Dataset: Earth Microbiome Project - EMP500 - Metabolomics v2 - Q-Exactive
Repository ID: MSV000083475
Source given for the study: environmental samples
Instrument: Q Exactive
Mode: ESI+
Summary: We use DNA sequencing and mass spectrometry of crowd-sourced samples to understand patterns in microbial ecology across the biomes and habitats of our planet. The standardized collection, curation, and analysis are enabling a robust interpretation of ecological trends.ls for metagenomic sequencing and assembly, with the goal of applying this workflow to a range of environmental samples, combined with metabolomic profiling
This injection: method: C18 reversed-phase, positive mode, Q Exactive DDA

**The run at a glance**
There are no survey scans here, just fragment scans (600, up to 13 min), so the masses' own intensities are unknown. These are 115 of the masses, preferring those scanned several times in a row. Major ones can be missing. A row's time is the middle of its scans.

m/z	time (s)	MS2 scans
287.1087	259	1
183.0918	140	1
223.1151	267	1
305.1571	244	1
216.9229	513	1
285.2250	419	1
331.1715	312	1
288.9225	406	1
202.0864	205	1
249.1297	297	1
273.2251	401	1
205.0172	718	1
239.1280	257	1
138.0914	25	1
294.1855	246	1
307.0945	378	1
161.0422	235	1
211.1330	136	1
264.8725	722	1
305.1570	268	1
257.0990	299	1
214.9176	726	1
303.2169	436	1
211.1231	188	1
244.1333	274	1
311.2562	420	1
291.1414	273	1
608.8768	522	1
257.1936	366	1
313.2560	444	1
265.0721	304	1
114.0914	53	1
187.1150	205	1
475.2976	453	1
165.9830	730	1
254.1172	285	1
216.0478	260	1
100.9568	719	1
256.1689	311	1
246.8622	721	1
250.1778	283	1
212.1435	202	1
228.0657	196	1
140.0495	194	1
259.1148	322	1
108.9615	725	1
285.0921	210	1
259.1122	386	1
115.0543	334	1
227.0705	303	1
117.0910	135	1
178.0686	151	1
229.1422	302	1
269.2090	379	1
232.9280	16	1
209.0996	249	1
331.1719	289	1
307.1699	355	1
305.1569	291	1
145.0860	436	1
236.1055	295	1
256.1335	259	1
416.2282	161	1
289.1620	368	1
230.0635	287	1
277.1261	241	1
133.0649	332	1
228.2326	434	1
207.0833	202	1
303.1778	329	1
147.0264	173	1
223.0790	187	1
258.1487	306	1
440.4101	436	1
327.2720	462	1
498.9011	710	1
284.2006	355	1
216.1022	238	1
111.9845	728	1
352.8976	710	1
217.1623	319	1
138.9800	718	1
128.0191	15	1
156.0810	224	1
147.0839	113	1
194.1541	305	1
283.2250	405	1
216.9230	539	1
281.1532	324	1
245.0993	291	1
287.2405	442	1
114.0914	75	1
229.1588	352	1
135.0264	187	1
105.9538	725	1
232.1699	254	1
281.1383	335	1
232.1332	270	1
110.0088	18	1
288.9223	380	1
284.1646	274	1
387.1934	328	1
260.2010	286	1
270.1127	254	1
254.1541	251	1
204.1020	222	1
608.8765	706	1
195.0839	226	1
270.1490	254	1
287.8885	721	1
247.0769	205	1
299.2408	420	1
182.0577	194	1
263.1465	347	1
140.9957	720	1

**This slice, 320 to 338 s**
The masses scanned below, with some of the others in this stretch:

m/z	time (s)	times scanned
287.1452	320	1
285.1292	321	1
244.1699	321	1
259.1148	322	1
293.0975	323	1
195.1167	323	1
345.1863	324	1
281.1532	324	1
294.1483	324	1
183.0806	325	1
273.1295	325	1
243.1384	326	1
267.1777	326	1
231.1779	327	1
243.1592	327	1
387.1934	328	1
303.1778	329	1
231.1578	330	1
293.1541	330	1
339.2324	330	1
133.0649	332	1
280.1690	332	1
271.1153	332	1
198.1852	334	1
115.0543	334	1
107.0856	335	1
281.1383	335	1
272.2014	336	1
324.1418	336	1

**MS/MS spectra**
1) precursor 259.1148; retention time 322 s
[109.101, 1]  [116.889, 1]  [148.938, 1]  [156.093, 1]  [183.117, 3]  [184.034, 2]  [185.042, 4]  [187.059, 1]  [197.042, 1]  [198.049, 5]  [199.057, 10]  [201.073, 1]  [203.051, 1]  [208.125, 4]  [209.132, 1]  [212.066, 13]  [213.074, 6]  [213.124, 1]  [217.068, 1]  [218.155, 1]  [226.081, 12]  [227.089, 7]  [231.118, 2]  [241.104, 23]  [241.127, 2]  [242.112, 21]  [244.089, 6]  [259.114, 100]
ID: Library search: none. Formula candidates: C16H19OS+ 0.25. Mass differences fit H2O to 241.104, CH4O to 227.089, C2H6O to 213.074.

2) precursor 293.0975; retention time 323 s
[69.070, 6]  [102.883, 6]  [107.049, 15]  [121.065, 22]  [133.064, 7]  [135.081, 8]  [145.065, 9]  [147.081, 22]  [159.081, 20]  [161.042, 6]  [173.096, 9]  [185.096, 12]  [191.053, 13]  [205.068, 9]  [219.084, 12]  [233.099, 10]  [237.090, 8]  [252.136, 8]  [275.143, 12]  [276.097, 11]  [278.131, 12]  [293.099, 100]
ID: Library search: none. No formula scored well. By mass alone: 69.070 C5H9+.

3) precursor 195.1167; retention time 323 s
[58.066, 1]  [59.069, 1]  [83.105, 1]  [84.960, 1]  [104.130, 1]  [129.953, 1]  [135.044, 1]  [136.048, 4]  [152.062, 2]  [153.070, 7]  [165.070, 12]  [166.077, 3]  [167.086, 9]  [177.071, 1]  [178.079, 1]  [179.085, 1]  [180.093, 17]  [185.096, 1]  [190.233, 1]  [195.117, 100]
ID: Ion formula C15H15+; adduct and structure open.
Fragment ions:
- 153.070 = C12H9+
- 165.070 = C13H9+
- 166.077 = C13H10+•
- 167.086 = C13H11+
- 179.085 = C14H11+
- 180.093 = C14H12+•
- 195.117 = C15H15+ (precursor)

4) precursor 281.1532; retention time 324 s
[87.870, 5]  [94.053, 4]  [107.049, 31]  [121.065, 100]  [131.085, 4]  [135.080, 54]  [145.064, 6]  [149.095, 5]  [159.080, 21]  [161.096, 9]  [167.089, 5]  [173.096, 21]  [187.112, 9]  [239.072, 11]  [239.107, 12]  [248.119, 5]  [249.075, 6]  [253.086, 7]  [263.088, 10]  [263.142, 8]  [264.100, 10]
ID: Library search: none. Formula candidates: C19H21O2+ 0.93. If right, neutral C19H20O2, [M+H]+. Under C19H21O2+: peaks explained: 263.142 C19H19O+, 239.107 C16H15O2+, 187.112 C13H15O+, 173.096 C12H13O+, 161.096 C11H13O+, 159.080 C11H11O+, 149.095 C10H13O+, 145.064 C10H9O+, 135.080 C9H11O+, 131.085 C10H11+, 121.065 C8H9O+, 107.049 C7H7O+. Mass differences fit C3H6 to 239.107.

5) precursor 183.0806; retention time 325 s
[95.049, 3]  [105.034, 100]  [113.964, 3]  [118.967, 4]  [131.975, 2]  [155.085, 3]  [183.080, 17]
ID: Likely Benzophenone, O=C(c1ccccc1)c1ccccc1 (C13H10O, [M+H]+).
Chance of each structure for C13H10O [M+H]+:
- Benzophenone, O=C(c1ccccc1)c1ccccc1 (0.88)
- not listed (0.12)
Fragment ions:
- 105.034 = C7H5O+ benzoyl
- 183.080 = C13H11O+ (precursor)

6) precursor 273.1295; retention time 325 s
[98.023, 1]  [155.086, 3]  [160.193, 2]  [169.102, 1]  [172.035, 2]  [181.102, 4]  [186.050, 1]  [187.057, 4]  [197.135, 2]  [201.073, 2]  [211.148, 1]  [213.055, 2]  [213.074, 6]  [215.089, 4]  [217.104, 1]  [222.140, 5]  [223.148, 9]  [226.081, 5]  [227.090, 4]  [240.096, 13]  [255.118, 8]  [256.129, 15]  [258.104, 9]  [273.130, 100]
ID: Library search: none. No formula scored well. Mass differences fit H2O to 255.118. By mass alone: 169.102 C13H13+, 155.086 C12H11+.

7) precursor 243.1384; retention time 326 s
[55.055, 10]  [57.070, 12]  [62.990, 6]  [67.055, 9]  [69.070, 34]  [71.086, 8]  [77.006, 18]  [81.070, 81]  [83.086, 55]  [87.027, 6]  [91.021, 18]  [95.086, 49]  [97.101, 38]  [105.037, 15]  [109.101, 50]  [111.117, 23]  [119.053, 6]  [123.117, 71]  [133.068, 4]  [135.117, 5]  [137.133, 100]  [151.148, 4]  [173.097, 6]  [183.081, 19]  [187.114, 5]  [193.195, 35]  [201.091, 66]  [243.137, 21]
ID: Best ion formula, uncertain: C16H19O2+.
Fragment ions:
- 55.055 = C4H7+
- 57.070 = C4H9+
- 67.055 = C5H7+
- 69.070 = C5H9+
- 71.086 = C5H11+
- 81.070 = C6H9+
- 83.086 = C6H11+
- 95.086 = C7H11+
- 97.101 = C7H13+
- 109.101 = C8H13+
- 111.117 = C8H15+
- 123.117 = C9H15+
- 135.117 = C10H15+
- 173.097 = C12H13O+
- 183.081 = C13H11O+
- 201.091 = C13H13O2+
- 243.137 = C16H19O2+ (precursor)

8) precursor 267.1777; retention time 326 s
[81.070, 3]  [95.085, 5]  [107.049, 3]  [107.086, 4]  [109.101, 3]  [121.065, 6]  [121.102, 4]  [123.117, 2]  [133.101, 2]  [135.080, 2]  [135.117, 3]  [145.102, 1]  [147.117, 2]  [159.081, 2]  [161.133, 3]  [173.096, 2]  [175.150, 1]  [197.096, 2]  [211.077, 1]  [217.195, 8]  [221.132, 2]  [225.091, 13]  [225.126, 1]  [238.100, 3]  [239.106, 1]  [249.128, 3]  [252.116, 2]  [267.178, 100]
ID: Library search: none. No formula scored well. By mass alone: 161.133 C12H17+, 147.117 C11H15+, 135.117 C10H15+, 135.080 C9H11O+, 133.101 C10H13+, 123.117 C9H15+, 121.102 C9H13+, 121.065 C8H9O+, 109.101 C8H13+, 107.086 C8H11+, 107.049 C7H7O+, 95.085 C7H11+, 81.070 C6H9+.

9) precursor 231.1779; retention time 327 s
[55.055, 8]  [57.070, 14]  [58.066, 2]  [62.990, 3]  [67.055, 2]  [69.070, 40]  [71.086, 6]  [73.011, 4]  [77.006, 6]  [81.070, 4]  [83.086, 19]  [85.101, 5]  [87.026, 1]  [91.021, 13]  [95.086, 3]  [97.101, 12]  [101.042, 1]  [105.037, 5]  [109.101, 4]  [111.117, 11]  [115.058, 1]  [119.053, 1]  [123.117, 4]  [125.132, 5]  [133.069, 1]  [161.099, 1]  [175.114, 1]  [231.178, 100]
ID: Ion C13H27OS+, likely [M+H]+ of C13H26OS; structure open.
Chance of each structure for C13H26OS [M+H]+:
- 1-sulfinyltridecane, CCCCCCCCCCCCC=S=O (0.11)
- not listed (0.89)
Fragment ions:
- 55.055 = C4H7+
- 57.070 = C4H9+
- 62.990 = CH3OS+
- 67.055 = C5H7+
- 69.070 = C5H9+
- 71.086 = C5H11+
- 73.011 = C3H5S+
- 77.006 = C2H5OS+
- 81.070 = C6H9+
- 83.086 = C6H11+
- 85.101 = C6H13+
- 91.021 = C3H7OS+
- 95.086 = C7H11+
- 97.101 = C7H13+
- 105.037 = C4H9OS+
- 109.101 = C8H13+
- 111.117 = C8H15+
- 123.117 = C9H15+
- 125.132 = C9H17+
- 231.178 = C13H27OS+ (precursor)

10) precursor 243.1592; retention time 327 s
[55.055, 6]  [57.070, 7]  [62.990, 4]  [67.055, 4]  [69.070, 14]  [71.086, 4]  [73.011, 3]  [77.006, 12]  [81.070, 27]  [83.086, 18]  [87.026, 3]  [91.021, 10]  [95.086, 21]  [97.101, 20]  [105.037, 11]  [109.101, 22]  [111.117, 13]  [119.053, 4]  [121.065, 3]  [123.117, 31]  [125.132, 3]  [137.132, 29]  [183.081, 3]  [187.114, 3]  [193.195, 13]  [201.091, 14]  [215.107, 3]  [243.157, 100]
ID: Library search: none. Formula candidates: C13H23O4+ 0.45. Mass differences fit C5H8O4 to 111.117, C6H10O4 to 97.101. By mass alone: 137.132 C10H17+, 125.132 C9H17+, 123.117 C9H15+, 111.117 C8H15+, 109.101 C8H13+, 97.101 C7H13+, 95.086 C7H11+, 83.086 C6H11+, 81.070 C6H9+, 71.086 C5H11+, 69.070 C5H9+, 67.055 C5H7+.

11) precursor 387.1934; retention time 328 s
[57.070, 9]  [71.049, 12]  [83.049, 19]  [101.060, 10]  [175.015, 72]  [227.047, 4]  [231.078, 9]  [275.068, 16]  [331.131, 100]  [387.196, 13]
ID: Best ion formula, uncertain: C21H27N2O5+.

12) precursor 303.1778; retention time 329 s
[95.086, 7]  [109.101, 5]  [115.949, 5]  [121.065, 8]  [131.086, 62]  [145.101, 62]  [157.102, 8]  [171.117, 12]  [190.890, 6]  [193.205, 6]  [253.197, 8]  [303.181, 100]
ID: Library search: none. Formula candidates: C19H27OS+ 0.26; C13H28NaO6+ 0.10. By mass alone: 171.117 C13H15+, 145.101 C11H13+, 131.086 C10H11+, 121.065 C8H9O+, 109.101 C8H13+, 95.086 C7H11+.

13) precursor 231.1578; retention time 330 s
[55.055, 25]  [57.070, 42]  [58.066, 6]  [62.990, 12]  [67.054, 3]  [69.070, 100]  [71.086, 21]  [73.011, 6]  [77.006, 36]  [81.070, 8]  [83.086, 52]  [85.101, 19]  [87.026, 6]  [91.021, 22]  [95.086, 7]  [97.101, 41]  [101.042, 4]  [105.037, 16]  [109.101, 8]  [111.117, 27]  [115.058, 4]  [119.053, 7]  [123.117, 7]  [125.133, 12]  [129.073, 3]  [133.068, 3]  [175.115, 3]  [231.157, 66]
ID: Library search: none. No formula scored well. By mass alone: 125.133 C9H17+, 123.117 C9H15+, 111.117 C8H15+, 109.101 C8H13+, 97.101 C7H13+, 95.086 C7H11+, 85.101 C6H13+, 83.086 C6H11+, 81.070 C6H9+, 71.086 C5H11+, 69.070 C5H9+.

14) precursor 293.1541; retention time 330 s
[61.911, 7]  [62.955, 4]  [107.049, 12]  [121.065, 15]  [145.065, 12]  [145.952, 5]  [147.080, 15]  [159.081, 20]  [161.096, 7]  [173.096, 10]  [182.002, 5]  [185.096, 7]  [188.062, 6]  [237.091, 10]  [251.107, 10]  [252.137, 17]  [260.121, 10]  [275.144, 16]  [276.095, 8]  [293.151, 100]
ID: Possibly a dimer of the ion at 147.080. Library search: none. No formula scored well. Mass differences fit H2O to 275.144, C3H6 to 251.107, C4H8 to 237.091. By mass alone: 161.096 C11H13O+, 147.080 C10H11O+, 121.065 C8H9O+, 107.049 C7H7O+.

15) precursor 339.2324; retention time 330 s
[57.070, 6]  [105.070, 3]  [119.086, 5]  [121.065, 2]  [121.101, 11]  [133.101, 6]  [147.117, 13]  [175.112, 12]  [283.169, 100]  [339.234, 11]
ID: Ion formula C23H31O2+; adduct and structure open.
Fragment ions:
- 57.070 = C4H9+
- 119.086 = C9H11+
- 121.101 = C9H13+
- 133.101 = C10H13+
- 147.117 = C11H15+
- 175.112 = C12H15O+
- 283.169 = C19H23O2+
- 339.234 = C23H31O2+ (precursor)

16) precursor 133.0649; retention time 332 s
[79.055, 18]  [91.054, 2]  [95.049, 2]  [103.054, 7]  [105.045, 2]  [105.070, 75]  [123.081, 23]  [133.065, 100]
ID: Ion formula C9H9O+; adduct and structure open. Class: Benzene and substituted derivatives.
Fragment ions:
- 79.055 = C6H7+
- 103.054 = C8H7+
- 105.070 = C8H9+
- 133.065 = C9H9O+ (precursor)

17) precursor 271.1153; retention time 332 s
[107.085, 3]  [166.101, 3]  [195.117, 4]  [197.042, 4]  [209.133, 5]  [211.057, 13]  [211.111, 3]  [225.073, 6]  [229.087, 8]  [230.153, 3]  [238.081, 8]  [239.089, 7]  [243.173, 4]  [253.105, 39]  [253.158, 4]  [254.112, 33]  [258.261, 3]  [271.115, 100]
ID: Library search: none. Formula candidates: C17H19OS+ 0.67. Under C17H19OS+: fragments: 253.105 C17H17S+, 239.089 C16H15S+, 225.073 C15H13S+, 211.057 C14H11S+, 209.133 C16H17+, 197.042 C13H9S+, 195.117 C15H15+, 107.085 C8H11+. Mass differences fit H2O to 253.105, CH4O to 239.089, C2H6O to 225.073.

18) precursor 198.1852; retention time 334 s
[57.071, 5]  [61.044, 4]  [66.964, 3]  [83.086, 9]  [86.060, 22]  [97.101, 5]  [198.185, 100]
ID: Ion C12H24NO+, likely [M+H]+ of C12H23NO; structure open.
Chance of each structure for C12H23NO [M+H]+:
- N-Octyl-2-pyrrolidone, CCCCCCCCN1CCCC1=O (0.27)
- not listed (0.73)
Fragment ions:
- 57.071 = C4H9+
- 83.086 = C6H11+
- 86.060 = C4H8NO+
- 97.101 = C7H13+
- 198.185 = C12H24NO+ (precursor)

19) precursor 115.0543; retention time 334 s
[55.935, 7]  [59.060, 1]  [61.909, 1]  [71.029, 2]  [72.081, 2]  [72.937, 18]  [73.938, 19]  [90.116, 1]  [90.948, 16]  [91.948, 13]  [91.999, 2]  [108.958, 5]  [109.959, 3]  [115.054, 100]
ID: Best ion formula, uncertain: C9H7+. Possibly formed in the source.

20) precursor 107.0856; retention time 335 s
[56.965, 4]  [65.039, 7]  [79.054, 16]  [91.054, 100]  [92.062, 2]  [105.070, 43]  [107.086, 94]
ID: Ion formula C8H11+; adduct and structure open.
Fragment ions:
- 65.039 = C5H5+
- 79.054 = C6H7+
- 91.054 = C7H7+
- 107.086 = C8H11+ (precursor)

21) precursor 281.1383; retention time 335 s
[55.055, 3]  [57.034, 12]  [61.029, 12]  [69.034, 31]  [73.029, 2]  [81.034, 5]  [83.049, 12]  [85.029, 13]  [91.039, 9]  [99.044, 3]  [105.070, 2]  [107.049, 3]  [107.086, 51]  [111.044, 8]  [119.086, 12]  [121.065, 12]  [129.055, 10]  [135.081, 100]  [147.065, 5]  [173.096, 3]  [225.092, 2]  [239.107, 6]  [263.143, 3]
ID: Ion formula C15H21O5+; adduct and structure open.
Chance of each structure for C15H22O6 [M+H-H2O]+:
- Cc1ccc(C2OC(CO)C(O)C(C(O)CO)O2)cc1C (0.27)
- Cc1ccc(C2OCC(O)C(C(O)C(O)CO)O2)cc1C (0.09)
- Cc1ccc(C2OCC(O)C(C(O)C(O)CO)O2)c(C)c1 (0.07)
- not listed (0.57)
Fragment ions:
- 57.034 = C3H5O+
- 61.029 = C2H5O2+
- 69.034 = C4H5O+
- 81.034 = C5H5O+
- 83.049 = C5H7O+
- 85.029 = C4H5O2+
- 91.039 = C3H7O3+
- 107.086 = C8H11+
- 111.044 = C6H7O2+
- 119.086 = C9H11+
- 121.065 = C8H9O+
- 129.055 = C6H9O3+
- 135.081 = C9H11O+
- 147.065 = C6H11O4+

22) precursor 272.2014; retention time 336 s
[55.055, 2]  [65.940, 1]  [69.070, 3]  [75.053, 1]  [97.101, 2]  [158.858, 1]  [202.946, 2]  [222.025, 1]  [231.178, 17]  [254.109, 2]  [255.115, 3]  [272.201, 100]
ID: Ion formula C18H26NO+; adduct and structure open. A better scan would help confirm this.

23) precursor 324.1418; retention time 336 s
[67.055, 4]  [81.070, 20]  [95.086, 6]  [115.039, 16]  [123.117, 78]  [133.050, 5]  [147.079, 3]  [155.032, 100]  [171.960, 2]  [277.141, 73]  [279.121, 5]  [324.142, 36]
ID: Ion C14H23NNaO6+, likely [M+Na]+ of C14H23NO6; structure open.
Fragment ions:
- 81.070 = C6H9+
- 95.086 = C7H11+
- 115.039 = C5H7O3+
- 123.117 = C9H15+
- 133.050 = C5H9O4+
- 155.032 = C5H8NaO4+
- 279.121 = C13H20NaO5+
- 324.142 = C14H23NNaO6+ (precursor)

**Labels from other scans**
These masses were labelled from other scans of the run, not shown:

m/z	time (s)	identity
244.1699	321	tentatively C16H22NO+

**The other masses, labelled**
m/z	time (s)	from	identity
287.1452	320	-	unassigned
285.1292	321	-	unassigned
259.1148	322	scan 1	unassigned
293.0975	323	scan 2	unassigned
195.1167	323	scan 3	C15H15+
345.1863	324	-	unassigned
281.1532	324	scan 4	unassigned
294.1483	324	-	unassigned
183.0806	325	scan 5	likely Benzophenone, C13H10O [M+H]+, usually a lab contaminant
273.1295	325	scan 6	unassigned
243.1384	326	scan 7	tentatively C16H19O2+
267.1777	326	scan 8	unassigned
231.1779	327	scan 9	probably C13H26OS [M+H]+
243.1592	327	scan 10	unassigned
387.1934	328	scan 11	tentatively C21H27N2O5+
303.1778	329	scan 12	unassigned
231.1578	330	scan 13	unassigned
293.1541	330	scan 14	unassigned
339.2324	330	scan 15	C23H31O2+
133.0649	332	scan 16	C9H9O+
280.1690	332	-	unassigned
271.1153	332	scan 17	unassigned
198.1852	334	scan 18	probably C12H23NO [M+H]+
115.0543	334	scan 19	tentatively C9H7+
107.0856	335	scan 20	C8H11+
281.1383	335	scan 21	C15H21O5+
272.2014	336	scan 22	probably C18H26NO+
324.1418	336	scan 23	probably C14H23NO6 [M+Na]+